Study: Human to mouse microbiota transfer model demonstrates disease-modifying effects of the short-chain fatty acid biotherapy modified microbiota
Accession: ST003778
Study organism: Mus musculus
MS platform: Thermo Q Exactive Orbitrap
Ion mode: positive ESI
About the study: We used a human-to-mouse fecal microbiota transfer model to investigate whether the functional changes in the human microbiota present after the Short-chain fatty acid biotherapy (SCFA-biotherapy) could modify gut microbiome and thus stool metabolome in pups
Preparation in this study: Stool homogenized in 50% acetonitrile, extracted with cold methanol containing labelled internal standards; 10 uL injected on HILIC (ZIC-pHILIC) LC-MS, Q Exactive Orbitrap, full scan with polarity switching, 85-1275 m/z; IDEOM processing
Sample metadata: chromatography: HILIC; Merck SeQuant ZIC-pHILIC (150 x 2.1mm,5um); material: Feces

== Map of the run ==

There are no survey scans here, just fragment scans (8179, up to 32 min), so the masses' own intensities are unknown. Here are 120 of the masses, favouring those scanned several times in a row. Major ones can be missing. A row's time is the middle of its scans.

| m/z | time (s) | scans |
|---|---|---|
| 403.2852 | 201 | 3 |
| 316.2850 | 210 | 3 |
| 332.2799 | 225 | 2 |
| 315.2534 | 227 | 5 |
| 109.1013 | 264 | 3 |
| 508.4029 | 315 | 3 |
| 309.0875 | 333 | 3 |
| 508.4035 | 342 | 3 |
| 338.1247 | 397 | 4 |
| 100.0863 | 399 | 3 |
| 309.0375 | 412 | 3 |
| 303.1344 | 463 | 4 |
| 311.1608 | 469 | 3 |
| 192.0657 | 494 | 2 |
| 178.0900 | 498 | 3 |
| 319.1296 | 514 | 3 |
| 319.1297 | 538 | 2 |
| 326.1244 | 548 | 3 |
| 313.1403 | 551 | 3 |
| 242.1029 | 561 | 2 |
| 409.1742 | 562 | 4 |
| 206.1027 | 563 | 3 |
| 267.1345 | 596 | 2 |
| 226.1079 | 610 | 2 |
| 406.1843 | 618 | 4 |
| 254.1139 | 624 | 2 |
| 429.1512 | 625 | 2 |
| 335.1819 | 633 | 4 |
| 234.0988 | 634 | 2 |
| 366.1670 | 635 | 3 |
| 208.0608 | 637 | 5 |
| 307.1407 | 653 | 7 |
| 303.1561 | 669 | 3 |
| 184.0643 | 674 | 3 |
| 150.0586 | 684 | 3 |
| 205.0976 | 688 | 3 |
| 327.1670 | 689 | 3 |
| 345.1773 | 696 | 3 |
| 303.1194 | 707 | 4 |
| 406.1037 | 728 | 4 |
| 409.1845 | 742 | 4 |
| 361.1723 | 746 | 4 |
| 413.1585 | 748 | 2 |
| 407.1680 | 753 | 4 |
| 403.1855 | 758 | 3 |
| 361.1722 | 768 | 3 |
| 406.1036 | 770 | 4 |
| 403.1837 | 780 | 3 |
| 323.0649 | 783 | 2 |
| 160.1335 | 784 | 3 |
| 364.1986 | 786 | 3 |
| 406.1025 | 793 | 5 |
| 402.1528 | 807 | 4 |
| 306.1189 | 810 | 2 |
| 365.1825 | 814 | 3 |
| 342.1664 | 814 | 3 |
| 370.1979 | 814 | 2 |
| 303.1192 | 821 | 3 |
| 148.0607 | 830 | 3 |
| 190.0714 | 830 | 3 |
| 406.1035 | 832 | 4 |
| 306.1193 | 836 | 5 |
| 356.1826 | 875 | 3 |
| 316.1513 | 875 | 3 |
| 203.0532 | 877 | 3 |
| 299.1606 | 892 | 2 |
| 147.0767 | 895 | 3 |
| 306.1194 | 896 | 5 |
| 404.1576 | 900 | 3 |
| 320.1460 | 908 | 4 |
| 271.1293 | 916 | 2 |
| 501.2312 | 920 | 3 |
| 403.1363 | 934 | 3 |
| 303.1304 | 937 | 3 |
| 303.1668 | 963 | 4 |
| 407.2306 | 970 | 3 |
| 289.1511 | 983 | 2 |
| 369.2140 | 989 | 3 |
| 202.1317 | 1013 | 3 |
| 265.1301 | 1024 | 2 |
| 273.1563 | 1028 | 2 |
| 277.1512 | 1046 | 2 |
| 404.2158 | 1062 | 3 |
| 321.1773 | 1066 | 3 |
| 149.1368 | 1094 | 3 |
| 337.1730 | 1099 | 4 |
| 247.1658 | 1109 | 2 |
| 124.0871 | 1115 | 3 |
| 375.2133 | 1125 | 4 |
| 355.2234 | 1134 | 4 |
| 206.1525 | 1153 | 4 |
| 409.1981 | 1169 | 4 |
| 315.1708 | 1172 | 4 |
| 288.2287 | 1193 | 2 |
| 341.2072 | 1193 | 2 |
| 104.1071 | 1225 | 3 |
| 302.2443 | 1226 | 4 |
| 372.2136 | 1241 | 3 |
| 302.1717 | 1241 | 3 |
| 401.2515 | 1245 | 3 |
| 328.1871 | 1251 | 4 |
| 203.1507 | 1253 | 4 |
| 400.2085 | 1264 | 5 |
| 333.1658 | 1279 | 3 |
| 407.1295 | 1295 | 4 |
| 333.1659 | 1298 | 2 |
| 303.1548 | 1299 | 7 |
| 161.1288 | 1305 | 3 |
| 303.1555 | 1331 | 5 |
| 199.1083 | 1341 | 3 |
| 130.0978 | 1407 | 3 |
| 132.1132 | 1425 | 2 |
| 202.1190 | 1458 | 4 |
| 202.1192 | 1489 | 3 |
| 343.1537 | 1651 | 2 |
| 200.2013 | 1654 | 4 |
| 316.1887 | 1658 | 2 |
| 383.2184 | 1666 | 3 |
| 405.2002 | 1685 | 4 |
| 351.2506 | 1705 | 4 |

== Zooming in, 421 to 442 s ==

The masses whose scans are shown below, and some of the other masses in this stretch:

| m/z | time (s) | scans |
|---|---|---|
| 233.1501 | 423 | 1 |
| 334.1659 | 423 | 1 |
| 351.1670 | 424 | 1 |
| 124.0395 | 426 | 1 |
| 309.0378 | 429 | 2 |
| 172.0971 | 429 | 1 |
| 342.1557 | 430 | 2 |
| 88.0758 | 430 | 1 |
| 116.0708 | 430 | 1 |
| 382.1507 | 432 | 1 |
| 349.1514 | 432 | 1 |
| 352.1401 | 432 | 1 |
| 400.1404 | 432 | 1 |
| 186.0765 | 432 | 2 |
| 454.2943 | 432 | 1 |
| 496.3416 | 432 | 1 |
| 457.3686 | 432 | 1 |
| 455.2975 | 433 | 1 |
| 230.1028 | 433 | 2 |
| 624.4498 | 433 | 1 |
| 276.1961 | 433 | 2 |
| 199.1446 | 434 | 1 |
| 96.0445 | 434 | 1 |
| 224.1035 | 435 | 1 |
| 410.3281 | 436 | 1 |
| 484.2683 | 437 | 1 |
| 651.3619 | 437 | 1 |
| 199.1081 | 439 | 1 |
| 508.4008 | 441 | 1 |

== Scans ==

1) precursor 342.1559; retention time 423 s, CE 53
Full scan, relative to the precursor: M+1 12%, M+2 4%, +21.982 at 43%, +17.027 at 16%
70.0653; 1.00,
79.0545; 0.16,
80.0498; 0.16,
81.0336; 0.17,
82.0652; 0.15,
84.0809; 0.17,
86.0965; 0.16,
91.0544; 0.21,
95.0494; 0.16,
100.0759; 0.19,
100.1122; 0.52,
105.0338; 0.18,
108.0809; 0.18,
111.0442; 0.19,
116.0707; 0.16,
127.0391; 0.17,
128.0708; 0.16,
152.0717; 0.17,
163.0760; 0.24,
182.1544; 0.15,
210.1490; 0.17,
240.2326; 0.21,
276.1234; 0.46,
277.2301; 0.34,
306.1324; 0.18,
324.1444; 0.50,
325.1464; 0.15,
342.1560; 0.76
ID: Likely formula C16H23NO7 ([M+H]+, ion C16H24NO7+). (p = 0.75).
Annotated peaks:
- 70.0653 C4H8N+
- 79.0545 C6H7+
- 80.0498 C5H6N+
- 81.0336 C5H5O+
- 82.0652 C5H8N+
- 84.0809 C5H10N+
- 86.0965 C5H12N+
- 91.0544 C7H7+
- 95.0494 C6H7O+
- 100.0759 C5H10NO+
- 100.1122 C6H14N+
- 105.0338 C7H5O+
- 108.0809 C7H10N+
- 111.0442 C6H7O2+
- 116.0707 C5H10NO2+
- 127.0391 C6H7O3+
- 128.0708 C6H10NO2+
- 152.0717 C8H10NO2+
- 163.0760 C10H11O2+
- 182.1544 C11H20NO+
- 210.1490 C12H20NO2+
- 276.1234 C15H18NO4+
- 324.1444 C16H22NO6+ (loss of H2O)
- 342.1560 precursor

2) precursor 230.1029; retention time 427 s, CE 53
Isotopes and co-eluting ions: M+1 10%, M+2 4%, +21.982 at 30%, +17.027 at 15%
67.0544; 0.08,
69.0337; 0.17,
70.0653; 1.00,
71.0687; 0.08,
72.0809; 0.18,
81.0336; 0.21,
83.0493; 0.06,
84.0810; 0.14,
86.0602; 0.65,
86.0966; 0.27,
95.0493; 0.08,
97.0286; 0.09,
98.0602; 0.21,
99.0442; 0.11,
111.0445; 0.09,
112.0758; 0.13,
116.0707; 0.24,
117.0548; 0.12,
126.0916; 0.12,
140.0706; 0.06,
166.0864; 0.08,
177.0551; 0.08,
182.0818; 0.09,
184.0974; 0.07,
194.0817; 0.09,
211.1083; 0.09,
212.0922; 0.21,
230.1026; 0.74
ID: Composition C10H16NO5+; not identified further. (p = 0.99).
Annotated peaks:
- 67.0544 C5H7+
- 69.0337 C4H5O+
- 70.0653 C4H8N+
- 72.0809 C4H10N+
- 81.0336 C5H5O+
- 83.0493 C5H7O+
- 84.0810 C5H10N+
- 86.0602 C4H8NO+
- 86.0966 C5H12N+
- 95.0493 C6H7O+
- 97.0286 C5H5O2+
- 98.0602 C5H8NO+
- 99.0442 C5H7O2+
- 111.0445 C6H7O2+
- 112.0758 C6H10NO+
- 116.0707 C5H10NO2+
- 117.0548 C5H9O3+
- 126.0916 C7H12NO+
- 140.0706 C7H10NO2+ (loss of C3H6O3)
- 166.0864 C9H12NO2+ (loss of CH2O2 + H2O)
- 177.0551 C10H9O3+ (loss of 2 H2O + NH3)
- 182.0818 C9H12NO3+ (loss of CH4O2)
- 184.0974 C9H14NO3+ (loss of CH2O2)
- 194.0817 C10H12NO3+ (loss of 2 H2O)
- 212.0922 C10H14NO4+ (loss of H2O)
- 230.1026 precursor

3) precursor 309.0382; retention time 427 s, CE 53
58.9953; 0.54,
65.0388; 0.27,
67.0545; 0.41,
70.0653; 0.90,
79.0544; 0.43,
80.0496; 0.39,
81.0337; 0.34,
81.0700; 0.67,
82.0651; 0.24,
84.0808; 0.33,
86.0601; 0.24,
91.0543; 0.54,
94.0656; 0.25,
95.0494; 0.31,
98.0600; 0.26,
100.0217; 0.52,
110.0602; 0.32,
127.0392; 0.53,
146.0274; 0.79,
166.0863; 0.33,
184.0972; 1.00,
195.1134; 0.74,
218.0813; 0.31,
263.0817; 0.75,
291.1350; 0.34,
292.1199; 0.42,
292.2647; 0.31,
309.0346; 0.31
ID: Low-mass fragments fit 127.0392 C6H7O3+, 110.0602 C6H8NO+, 98.0600 C5H8NO+, 95.0494 C6H7O+, 94.0656 C6H8N+, 91.0543 C7H7+, 86.0601 C4H8NO+, 84.0808 C5H10N+, 82.0651 C5H8N+, 81.0700 C6H9+, 81.0337 C5H5O+, 80.0496 C5H6N+, 79.0544 C6H7+, 70.0653 C4H8N+, 67.0545 C5H7+, 65.0388 C5H5+. Possible markers: 91.0543 (benzyl or tropylium), 84.0808 (lysine or pipecolate immonium), 70.0653 (proline immonium). The spectrum may be mixed.

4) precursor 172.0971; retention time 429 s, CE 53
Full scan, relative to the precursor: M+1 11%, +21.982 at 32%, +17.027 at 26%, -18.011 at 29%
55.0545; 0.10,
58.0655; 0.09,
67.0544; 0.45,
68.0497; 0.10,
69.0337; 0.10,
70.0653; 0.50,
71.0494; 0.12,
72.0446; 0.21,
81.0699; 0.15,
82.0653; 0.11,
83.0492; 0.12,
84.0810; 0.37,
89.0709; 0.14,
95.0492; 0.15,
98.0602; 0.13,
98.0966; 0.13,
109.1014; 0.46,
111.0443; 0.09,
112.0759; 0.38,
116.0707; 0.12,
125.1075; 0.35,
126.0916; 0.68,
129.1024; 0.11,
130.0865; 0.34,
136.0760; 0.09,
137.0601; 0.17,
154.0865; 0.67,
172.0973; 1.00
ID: Likely formula C8H13NO3 ([M+H]+, ion C8H14NO3+). (p = 0.84).
Annotated peaks:
- 55.0545 C4H7+
- 58.0655 C3H8N+
- 67.0544 C5H7+
- 68.0497 C4H6N+
- 69.0337 C4H5O+
- 70.0653 C4H8N+
- 71.0494 C4H7O+
- 72.0446 C3H6NO+
- 81.0699 C6H9+ (loss of C2H5NO3)
- 82.0653 C5H8N+ (loss of C3H6O3)
- 83.0492 C5H7O+ (loss of C3H7NO2)
- 84.0810 C5H10N+ (loss of C3H4O3)
- 95.0492 C6H7O+ (loss of C2H7NO2)
- 98.0602 C5H8NO+ (loss of C3H6O2)
- 98.0966 C6H12N+ (loss of C2H2O3)
- 111.0443 C6H7O2+ (loss of C2H7NO)
- 112.0759 C6H10NO+ (loss of C2H4O2)
- 116.0707 C5H10NO2+ (loss of C3H4O)
- 126.0916 C7H12NO+ (loss of CH2O2)
- 130.0865 C6H12NO2+ (loss of C2H2O)
- 136.0760 C8H10NO+ (loss of 2 H2O)
- 137.0601 C8H9O2+ (loss of H2O + NH3)
- 154.0865 C8H12NO2+ (loss of H2O)
- 172.0973 precursor

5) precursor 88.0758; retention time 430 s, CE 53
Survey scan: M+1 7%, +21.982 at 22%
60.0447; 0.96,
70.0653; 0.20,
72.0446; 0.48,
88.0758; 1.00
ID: Likely formula C4H9NO ([M+H]+, ion C4H10NO+). (p = 0.75).
Chance of each structure for C4H9NO [M+H]+:
- N-ethylacetamide, CCNC(C)=O, p=26%
- Butyramide, CCCC(N)=O, p=8%
- something else, p=66%
Annotated peaks:
- 60.0447 C2H6NO+ (loss of C2H4)
- 70.0653 C4H8N+ (loss of H2O)
- 72.0446 C3H6NO+ (loss of CH4)
- 88.0758 precursor

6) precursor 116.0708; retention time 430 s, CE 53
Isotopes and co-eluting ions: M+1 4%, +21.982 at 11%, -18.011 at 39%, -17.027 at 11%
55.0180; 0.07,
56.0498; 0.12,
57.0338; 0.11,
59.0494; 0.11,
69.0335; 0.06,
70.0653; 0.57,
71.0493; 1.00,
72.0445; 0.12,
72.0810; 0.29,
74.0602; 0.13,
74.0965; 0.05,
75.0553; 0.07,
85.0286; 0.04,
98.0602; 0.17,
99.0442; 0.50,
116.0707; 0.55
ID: Composition C5H10NO2+; not identified further. (p = 1.00).
Annotated peaks:
- 55.0180 C3H3O+ (loss of C2H7NO)
- 56.0498 C3H6N+ (loss of C2H4O2)
- 57.0338 C3H5O+ (loss of C2H5NO)
- 59.0494 C3H7O+ (loss of C2H3NO)
- 69.0335 C4H5O+ (loss of CH5NO)
- 70.0653 C4H8N+ (loss of CH2O2)
- 71.0493 C4H7O+ (loss of CH3NO)
- 72.0445 C3H6NO+ (loss of C2H4O)
- 72.0810 C4H10N+ (loss of CO2)
- 74.0602 C3H8NO+ (loss of C2H2O)
- 85.0286 C4H5O2+ (loss of CH5N)
- 98.0602 C5H8NO+ (loss of H2O)
- 99.0442 C5H7O2+ (loss of NH3)
- 116.0707 precursor

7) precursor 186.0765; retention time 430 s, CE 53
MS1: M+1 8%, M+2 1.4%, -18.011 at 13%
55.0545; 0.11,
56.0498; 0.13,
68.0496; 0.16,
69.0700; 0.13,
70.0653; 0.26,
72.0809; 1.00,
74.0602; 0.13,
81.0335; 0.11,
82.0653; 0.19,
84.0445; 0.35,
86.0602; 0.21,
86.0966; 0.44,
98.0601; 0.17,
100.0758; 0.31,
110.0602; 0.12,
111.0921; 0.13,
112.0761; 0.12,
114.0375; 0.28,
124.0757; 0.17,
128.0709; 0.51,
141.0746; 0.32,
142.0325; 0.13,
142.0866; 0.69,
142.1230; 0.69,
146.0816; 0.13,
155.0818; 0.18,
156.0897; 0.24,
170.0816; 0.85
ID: Composition C8H12NO4+; not identified further. (p = 0.99).
Annotated peaks:
- 55.0545 C4H7+
- 56.0498 C3H6N+
- 68.0496 C4H6N+
- 69.0700 C5H9+
- 70.0653 C4H8N+
- 72.0809 C4H10N+
- 74.0602 C3H8NO+
- 81.0335 C5H5O+
- 82.0653 C5H8N+
- 84.0445 C4H6NO+
- 86.0602 C4H8NO+
- 86.0966 C5H12N+ (loss of C3O4)
- 98.0601 C5H8NO+ (loss of C3H4O3)
- 100.0758 C5H10NO+ (loss of C3H2O3)
- 110.0602 C6H8NO+ (loss of C2H4O3)
- 112.0761 C6H10NO+ (loss of C2H2O3)
- 124.0757 C7H10NO+ (loss of CH2O3)
- 128.0709 C6H10NO2+ (loss of C2H2O2)
- 142.0866 C7H12NO2+ (loss of CO2)

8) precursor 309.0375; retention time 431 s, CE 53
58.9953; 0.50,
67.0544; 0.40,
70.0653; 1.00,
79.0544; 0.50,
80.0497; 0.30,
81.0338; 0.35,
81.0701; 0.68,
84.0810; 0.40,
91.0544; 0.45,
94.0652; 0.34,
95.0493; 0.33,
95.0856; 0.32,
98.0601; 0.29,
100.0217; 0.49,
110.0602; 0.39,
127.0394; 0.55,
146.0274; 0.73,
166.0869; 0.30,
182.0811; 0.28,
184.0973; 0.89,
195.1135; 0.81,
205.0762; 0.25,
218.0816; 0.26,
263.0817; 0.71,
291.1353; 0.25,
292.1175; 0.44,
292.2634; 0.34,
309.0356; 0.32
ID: Low-mass fragments fit 127.0394 C6H7O3+, 110.0602 C6H8NO+, 98.0601 C5H8NO+, 95.0856 C7H11+, 95.0493 C6H7O+, 94.0652 C6H8N+, 91.0544 C7H7+, 84.0810 C5H10N+, 81.0701 C6H9+, 81.0338 C5H5O+, 80.0497 C5H6N+, 79.0544 C6H7+, 70.0653 C4H8N+, 67.0544 C5H7+. Possible markers: 91.0544 (benzyl or tropylium), 84.0810 (lysine or pipecolate immonium), 70.0653 (proline immonium). The spectrum may be mixed.

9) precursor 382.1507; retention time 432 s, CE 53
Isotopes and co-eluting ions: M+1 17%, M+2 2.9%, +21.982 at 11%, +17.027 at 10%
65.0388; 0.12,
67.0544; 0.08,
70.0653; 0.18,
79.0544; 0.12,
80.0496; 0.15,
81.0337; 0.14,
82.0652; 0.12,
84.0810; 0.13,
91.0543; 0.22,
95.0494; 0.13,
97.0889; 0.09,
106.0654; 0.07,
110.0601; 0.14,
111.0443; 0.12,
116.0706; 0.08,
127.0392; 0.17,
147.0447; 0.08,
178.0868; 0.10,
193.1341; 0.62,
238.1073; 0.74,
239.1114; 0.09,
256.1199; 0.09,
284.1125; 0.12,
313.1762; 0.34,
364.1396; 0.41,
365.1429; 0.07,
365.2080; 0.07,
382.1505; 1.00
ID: Tentative composition C18H24NO8+. (p = 0.76).
Annotated peaks:
- 65.0388 C5H5+
- 67.0544 C5H7+
- 70.0653 C4H8N+
- 79.0544 C6H7+
- 80.0496 C5H6N+
- 81.0337 C5H5O+
- 82.0652 C5H8N+
- 84.0810 C5H10N+
- 91.0543 C7H7+
- 95.0494 C6H7O+
- 106.0654 C7H8N+
- 110.0601 C6H8NO+
- 111.0443 C6H7O2+
- 116.0706 C5H10NO2+
- 127.0392 C6H7O3+
- 147.0447 C9H7O2+
- 178.0868 C10H12NO2+
- 238.1073 C12H16NO4+
- 284.1125 C13H18NO6+ (loss of C5H6O2)
- 364.1396 C18H22NO7+ (loss of H2O)
- 382.1505 precursor

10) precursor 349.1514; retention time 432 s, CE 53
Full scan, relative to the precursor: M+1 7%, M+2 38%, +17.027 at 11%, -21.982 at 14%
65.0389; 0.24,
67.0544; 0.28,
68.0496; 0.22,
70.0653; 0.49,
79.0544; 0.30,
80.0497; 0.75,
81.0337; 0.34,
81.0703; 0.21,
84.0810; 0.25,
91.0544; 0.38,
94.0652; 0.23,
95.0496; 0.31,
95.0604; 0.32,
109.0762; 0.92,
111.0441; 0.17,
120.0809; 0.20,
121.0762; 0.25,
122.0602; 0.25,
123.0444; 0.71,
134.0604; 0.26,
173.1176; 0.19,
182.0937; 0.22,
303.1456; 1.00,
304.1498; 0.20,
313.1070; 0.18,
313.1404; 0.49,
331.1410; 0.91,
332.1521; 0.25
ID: Mass differences fit H2O to 331.1410, CH2O2 to 303.1456. Formula candidates: C16H21N4O5+, score 0.85. If right, neutral C16H20N4O5, [M+H]+. Assuming C16H21N4O5+: fragments: 331.1410 C16H19N4O4+, 303.1456 C15H19N4O3+, 173.1176 C9H17O3+, 134.0604 C8H8NO+, 123.0444 C7H7O2+, 122.0602 C7H8NO+, 121.0762 C7H9N2+, 120.0809 C8H10N+, 111.0441 C6H7O2+, 109.0762 C6H9N2+, 95.0604 C5H7N2+, 95.0496 C6H7O+, 94.0652 C6H8N+, 91.0544 C7H7+, 84.0810 C5H10N+, 81.0703 C6H9+, 81.0337 C5H5O+, 80.0497 C5H6N+, 79.0544 C6H7+, 70.0653 C4H8N+, 68.0496 C4H6N+, 67.0544 C5H7+, 65.0389 C5H5+.

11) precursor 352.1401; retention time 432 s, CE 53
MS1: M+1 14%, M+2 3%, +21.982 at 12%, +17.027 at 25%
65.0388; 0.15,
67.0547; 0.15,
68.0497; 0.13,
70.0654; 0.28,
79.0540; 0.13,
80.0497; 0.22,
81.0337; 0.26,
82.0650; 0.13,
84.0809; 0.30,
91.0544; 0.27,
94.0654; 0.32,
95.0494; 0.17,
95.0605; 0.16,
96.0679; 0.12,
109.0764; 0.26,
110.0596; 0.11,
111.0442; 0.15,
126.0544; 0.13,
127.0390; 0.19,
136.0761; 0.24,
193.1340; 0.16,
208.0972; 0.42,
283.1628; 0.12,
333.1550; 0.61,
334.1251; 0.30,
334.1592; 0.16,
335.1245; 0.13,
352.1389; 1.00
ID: Low-mass fragments fit 136.0761 C8H10NO+, 127.0390 C6H7O3+, 111.0442 C6H7O2+, 109.0764 C6H9N2+, 95.0605 C5H7N2+, 95.0494 C6H7O+, 94.0654 C6H8N+, 91.0544 C7H7+, 84.0809 C5H10N+, 82.0650 C5H8N+, 81.0337 C5H5O+, 80.0497 C5H6N+, 79.0540 C6H7+, 70.0654 C4H8N+, 68.0497 C4H6N+, 67.0547 C5H7+, 65.0388 C5H5+. Possible markers: 136.0761 (tyrosine immonium), 91.0544 (benzyl or tropylium), 84.0809 (lysine or pipecolate immonium).

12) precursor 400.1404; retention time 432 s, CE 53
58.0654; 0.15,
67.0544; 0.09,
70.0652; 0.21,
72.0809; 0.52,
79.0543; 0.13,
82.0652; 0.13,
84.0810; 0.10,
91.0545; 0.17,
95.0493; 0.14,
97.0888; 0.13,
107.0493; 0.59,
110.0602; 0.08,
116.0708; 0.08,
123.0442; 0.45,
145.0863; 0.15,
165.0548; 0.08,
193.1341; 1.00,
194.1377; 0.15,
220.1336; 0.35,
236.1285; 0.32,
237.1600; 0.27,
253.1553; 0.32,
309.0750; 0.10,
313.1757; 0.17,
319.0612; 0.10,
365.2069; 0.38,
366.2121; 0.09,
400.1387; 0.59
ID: Low-mass fragments fit 145.0863 C7H13O3+, 123.0442 C7H7O2+, 116.0708 C5H10NO2+, 110.0602 C6H8NO+, 107.0493 C7H7O+, 95.0493 C6H7O+, 91.0545 C7H7+, 84.0810 C5H10N+, 82.0652 C5H8N+, 79.0543 C6H7+, 72.0809 C4H10N+, 70.0652 C4H8N+, 67.0544 C5H7+, 58.0654 C3H8N+. Possible markers: 91.0545 (benzyl or tropylium), 70.0652 (proline immonium). The spectrum may be mixed.

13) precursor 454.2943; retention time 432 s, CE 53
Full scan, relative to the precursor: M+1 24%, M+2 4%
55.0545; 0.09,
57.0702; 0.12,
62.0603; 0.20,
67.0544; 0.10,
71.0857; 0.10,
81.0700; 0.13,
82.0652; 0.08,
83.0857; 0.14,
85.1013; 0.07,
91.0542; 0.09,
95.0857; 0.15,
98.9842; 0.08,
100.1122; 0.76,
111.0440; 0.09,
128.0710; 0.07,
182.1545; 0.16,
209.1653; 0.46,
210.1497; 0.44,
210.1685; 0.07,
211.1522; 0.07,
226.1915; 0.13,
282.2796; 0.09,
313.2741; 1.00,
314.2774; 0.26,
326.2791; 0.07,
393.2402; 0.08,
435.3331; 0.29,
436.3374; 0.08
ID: Lipid: LPE 16:0 (C21H44NO7P, [M+H]+). The spectrum gives chain length, not branching or attachment site.
Annotated peaks:
- 55.0545 C4H7+
- 57.0702 C4H9+
- 62.0603 C2H8NO+
- 67.0544 C5H7+
- 71.0857 C5H11+
- 81.0700 C6H9+
- 82.0652 C5H8N+
- 83.0857 C6H11+
- 85.1013 C6H13+
- 91.0542 C7H7+
- 95.0857 C7H11+
- 98.9842 H4O4P+
- 100.1122 C6H14N+
- 111.0440 C6H7O2+
- 128.0710 C6H10NO2+
- 182.1545 C11H20NO+
- 210.1497 C12H20NO2+
- 282.2796 C18H36NO+
- 313.2741 C19H37O3+
- 393.2402 C19H38O6P+ (loss of C2H7NO)

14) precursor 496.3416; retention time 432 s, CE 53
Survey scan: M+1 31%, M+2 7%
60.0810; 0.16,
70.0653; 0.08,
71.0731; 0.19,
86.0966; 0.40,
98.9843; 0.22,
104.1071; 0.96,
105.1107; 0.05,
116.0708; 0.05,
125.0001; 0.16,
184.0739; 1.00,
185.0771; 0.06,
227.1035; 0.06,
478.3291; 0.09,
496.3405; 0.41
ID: LPC 16:0, C24H50NO7P, [M+H]+; lysophosphatidylcholine by its class-specific fragments.
Annotated peaks:
- 60.0810 C3H10N+
- 70.0653 C4H8N+
- 86.0966 C5H12N+
- 98.9843 H4O4P+
- 104.1071 C5H14NO+
- 116.0708 C5H10NO2+
- 125.0001 C2H6O4P+
- 184.0739 C5H15NO4P+
- 478.3291 C24H49NO6P+ (loss of H2O)
- 496.3405 precursor

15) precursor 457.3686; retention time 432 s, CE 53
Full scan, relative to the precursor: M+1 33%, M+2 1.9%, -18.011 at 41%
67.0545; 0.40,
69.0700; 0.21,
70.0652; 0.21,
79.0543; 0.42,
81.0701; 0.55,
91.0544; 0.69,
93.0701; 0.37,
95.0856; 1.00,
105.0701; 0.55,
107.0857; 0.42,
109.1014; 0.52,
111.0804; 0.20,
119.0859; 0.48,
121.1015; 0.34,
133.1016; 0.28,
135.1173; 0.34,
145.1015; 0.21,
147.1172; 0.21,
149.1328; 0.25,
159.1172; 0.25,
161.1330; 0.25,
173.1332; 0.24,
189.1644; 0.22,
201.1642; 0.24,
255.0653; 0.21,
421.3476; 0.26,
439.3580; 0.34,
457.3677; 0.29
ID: Mass differences fit H2O to 439.3580, 2 H2O to 421.3476. Low-mass fragments fit 173.1332 C13H17+, 161.1330 C12H17+, 159.1172 C12H15+, 149.1328 C11H17+, 147.1172 C11H15+, 145.1015 C11H13+, 135.1173 C10H15+, 133.1016 C10H13+, 121.1015 C9H13+, 119.0859 C9H11+, 111.0804 C7H11O+, 109.1014 C8H13+, 107.0857 C8H11+, 105.0701 C8H9+, 95.0856 C7H11+, 93.0701 C7H9+, 91.0544 C7H7+, 81.0701 C6H9+, 79.0543 C6H7+, 70.0652 C4H8N+, 69.0700 C5H9+, 67.0545 C5H7+. Possible markers: 91.0544 (benzyl or tropylium), 70.0652 (proline immonium).

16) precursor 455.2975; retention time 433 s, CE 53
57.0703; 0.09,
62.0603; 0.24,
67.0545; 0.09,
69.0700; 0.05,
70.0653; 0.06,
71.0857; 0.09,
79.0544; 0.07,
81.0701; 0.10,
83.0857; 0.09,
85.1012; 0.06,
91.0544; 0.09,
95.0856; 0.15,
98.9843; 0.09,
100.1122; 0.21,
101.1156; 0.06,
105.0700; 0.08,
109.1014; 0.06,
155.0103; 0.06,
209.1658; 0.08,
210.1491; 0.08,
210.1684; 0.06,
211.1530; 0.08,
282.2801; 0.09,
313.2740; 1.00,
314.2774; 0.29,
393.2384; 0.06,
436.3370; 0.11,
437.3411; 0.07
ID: Low-mass fragments fit 109.1014 C8H13+, 105.0700 C8H9+, 100.1122 C6H14N+, 95.0856 C7H11+, 91.0544 C7H7+, 85.1012 C6H13+, 83.0857 C6H11+, 81.0701 C6H9+, 79.0544 C6H7+, 71.0857 C5H11+, 70.0653 C4H8N+, 69.0700 C5H9+, 67.0545 C5H7+, 62.0603 C2H8NO+, 57.0703 C4H9+. Formula candidates: C20H43N2O9+, score 0.13. The spectrum may be mixed.

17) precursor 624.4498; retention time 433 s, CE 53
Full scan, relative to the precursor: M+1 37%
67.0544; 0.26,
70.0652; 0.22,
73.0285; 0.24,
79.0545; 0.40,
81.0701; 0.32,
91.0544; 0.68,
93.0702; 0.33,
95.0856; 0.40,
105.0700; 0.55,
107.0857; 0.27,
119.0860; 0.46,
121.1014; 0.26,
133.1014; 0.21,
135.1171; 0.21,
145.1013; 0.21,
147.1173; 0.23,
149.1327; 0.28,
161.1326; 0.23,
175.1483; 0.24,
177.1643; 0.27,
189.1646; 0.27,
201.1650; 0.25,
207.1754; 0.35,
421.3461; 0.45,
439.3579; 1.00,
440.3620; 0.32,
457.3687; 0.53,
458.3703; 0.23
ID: Tentative composition C35H62NO8+. (p = 0.68).
Annotated peaks:
- 67.0544 C5H7+
- 73.0285 C3H5O2+
- 79.0545 C6H7+
- 81.0701 C6H9+
- 91.0544 C7H7+
- 93.0702 C7H9+
- 95.0856 C7H11+
- 105.0700 C8H9+
- 107.0857 C8H11+
- 119.0860 C9H11+
- 121.1014 C9H13+
- 133.1014 C10H13+
- 135.1171 C10H15+
- 145.1013 C11H13+
- 147.1173 C11H15+
- 149.1327 C11H17+
- 161.1326 C12H17+
- 175.1483 C13H19+
- 177.1643 C13H21+
- 189.1646 C14H21+
- 201.1650 C15H21+
- 207.1754 C14H23O+
- 457.3687 C30H49O3+

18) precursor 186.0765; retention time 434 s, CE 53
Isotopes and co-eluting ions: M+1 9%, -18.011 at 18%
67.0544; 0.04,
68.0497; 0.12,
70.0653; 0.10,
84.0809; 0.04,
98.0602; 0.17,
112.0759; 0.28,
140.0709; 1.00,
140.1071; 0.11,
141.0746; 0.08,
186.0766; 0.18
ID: Composition C8H12NO4+; not identified further. (p = 1.00).
Chance of each structure for C8H11NO4 [M+H]+:
- 1-(2-oxopropanoyl)pyrrolidine-2-carboxylic acid, CC(=O)C(=O)N1CCCC1C(=O)O, p=23%
- something else, p=77%
Annotated peaks:
- 67.0544 C5H7+
- 68.0497 C4H6N+
- 70.0653 C4H8N+
- 84.0809 C5H10N+
- 98.0602 C5H8NO+ (loss of C3H4O3)
- 112.0759 C6H10NO+ (loss of C2H2O3)
- 140.0709 C7H10NO2+ (loss of CH2O2)
- 186.0766 precursor

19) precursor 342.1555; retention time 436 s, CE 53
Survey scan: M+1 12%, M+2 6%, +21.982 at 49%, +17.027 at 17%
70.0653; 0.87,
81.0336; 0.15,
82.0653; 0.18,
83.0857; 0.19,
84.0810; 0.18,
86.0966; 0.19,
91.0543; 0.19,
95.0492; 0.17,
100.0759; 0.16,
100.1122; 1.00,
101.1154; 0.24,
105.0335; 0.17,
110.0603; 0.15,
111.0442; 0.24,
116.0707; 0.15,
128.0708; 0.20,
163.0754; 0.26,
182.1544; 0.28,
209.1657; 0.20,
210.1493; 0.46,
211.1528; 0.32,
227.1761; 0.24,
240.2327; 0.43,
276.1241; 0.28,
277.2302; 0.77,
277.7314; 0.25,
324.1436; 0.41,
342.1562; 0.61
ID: Tentative composition C16H24NO7+. The call may need more than this one scan. (p = 0.66).
Annotated peaks:
- 81.0336 C5H5O+
- 83.0857 C6H11+
- 91.0543 C7H7+
- 95.0492 C6H7O+
- 105.0335 C7H5O+
- 111.0442 C6H7O2+
- 163.0754 C10H11O2+
- 182.1544 C11H20NO+
- 210.1493 C12H20NO2+
- 276.1241 C15H18NO4+
- 324.1436 C16H22NO6+ (loss of H2O)
- 342.1562 precursor

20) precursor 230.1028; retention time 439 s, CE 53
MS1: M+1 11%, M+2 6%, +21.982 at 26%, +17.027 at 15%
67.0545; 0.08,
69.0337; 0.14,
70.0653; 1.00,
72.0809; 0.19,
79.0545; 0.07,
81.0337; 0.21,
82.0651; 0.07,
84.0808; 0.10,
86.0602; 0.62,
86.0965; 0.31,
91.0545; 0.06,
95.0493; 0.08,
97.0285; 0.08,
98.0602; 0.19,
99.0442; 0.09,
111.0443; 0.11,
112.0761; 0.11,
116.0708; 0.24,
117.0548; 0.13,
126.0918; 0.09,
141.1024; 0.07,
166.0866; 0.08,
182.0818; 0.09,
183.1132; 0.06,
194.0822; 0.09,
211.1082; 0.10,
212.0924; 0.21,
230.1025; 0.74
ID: Composition C10H16NO5+; not identified further. (p = 0.99).
Annotated peaks:
- 67.0545 C5H7+
- 69.0337 C4H5O+
- 70.0653 C4H8N+
- 72.0809 C4H10N+
- 79.0545 C6H7+
- 81.0337 C5H5O+
- 82.0651 C5H8N+
- 84.0808 C5H10N+
- 86.0602 C4H8NO+
- 86.0965 C5H12N+
- 91.0545 C7H7+
- 95.0493 C6H7O+
- 97.0285 C5H5O2+
- 98.0602 C5H8NO+
- 99.0442 C5H7O2+
- 111.0443 C6H7O2+
- 112.0761 C6H10NO+
- 116.0708 C5H10NO2+
- 117.0548 C5H9O3+
- 126.0918 C7H12NO+
- 166.0866 C9H12NO2+ (loss of CH2O2 + H2O)
- 182.0818 C9H12NO3+ (loss of CH4O2)
- 194.0822 C10H12NO3+ (loss of 2 H2O)
- 212.0924 C10H14NO4+ (loss of H2O)
- 230.1025 precursor

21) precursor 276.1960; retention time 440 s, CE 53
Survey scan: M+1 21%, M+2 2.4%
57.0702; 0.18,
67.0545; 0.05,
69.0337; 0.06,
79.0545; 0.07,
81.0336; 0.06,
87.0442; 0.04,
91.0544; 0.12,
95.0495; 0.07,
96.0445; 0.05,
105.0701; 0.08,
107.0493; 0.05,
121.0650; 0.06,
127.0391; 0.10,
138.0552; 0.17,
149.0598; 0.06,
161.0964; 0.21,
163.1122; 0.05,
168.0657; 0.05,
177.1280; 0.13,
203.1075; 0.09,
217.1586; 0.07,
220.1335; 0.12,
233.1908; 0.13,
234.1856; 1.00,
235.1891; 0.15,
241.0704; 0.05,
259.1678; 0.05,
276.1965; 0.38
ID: Composition C17H26NO2+; not identified further. (p = 0.93).
Chance of each structure for C17H25NO2 [M+H]+:
- CC(C)(C)c1cc(C2CC(=O)N2)cc(C(C)(C)C)c1O (in silico), p=10%
- 3-(3,5-ditert-butyl-2-hydroxyphenyl)prop-2-enamide, CC(C)(C)c1cc(C=CC(N)=O)c(O)c(C(C)(C)C)c1, p=3%
- something else, p=87%
Annotated peaks:
- 57.0702 C4H9+
- 67.0545 C5H7+
- 69.0337 C4H5O+
- 79.0545 C6H7+
- 81.0336 C5H5O+
- 87.0442 C4H7O2+
- 91.0544 C7H7+
- 95.0495 C6H7O+
- 96.0445 C5H6NO+
- 105.0701 C8H9+
- 107.0493 C7H7O+
- 121.0650 C8H9O+
- 138.0552 C7H8NO2+
- 149.0598 C9H9O2+
- 161.0964 C11H13O+
- 163.1122 C11H15O+
- 177.1280 C12H17O+ (loss of C5H9NO)
- 203.1075 C13H15O2+ (loss of C4H11N)
- 217.1586 C15H21O+ (loss of C2H5NO)
- 220.1335 C13H18NO2+ (loss of C4H8)
- 233.1908 C16H25O+ (loss of HNCO)
- 234.1856 C15H24NO+ (loss of C2H2O)
- 276.1965 precursor

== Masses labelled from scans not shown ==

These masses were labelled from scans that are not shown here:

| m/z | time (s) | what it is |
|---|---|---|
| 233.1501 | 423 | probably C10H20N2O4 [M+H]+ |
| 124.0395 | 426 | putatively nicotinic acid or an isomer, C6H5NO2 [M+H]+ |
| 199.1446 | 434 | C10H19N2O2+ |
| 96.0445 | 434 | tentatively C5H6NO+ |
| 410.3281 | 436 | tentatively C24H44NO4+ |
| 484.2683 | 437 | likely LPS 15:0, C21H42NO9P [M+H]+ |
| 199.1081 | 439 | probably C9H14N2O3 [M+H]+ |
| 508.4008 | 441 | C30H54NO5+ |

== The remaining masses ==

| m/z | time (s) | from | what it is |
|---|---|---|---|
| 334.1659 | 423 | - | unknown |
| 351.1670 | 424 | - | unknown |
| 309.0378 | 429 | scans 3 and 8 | unknown |
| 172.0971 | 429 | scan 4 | probably C8H13NO3 [M+H]+ |
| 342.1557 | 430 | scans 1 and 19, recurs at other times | probably C16H23NO7 [M+H]+ (perhaps background, or a peak's tail) |
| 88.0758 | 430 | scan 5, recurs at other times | probably C4H9NO [M+H]+ (perhaps background, or a peak's tail) |
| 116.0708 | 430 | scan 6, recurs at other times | C5H10NO2+ (perhaps background, or a peak's tail) |
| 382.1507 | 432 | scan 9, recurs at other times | tentatively C18H24NO8+ (perhaps background, or a peak's tail) |
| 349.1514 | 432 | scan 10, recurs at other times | unknown (perhaps background, or a peak's tail) |
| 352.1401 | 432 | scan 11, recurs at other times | unknown (perhaps background, or a peak's tail) |
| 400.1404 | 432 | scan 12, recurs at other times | unknown (perhaps background, or a peak's tail) |
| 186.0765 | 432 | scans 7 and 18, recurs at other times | C8H12NO4+ (perhaps background, or a peak's tail) |
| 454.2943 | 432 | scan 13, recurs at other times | LPE 16:0, C21H44NO7P [M+H]+ (perhaps background, or a peak's tail) |
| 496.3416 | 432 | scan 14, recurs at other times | LPC 16:0, C24H50NO7P [M+H]+ (perhaps background, or a peak's tail) |
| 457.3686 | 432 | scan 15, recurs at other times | unknown (perhaps background, or a peak's tail) |
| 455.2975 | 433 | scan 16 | unknown |
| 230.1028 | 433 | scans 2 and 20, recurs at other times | C10H16NO5+ (perhaps background, or a peak's tail) |
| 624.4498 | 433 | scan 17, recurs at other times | tentatively C35H62NO8+ (perhaps background, or a peak's tail) |
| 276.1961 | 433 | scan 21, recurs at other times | C17H26NO2+ (perhaps background, or a peak's tail) |
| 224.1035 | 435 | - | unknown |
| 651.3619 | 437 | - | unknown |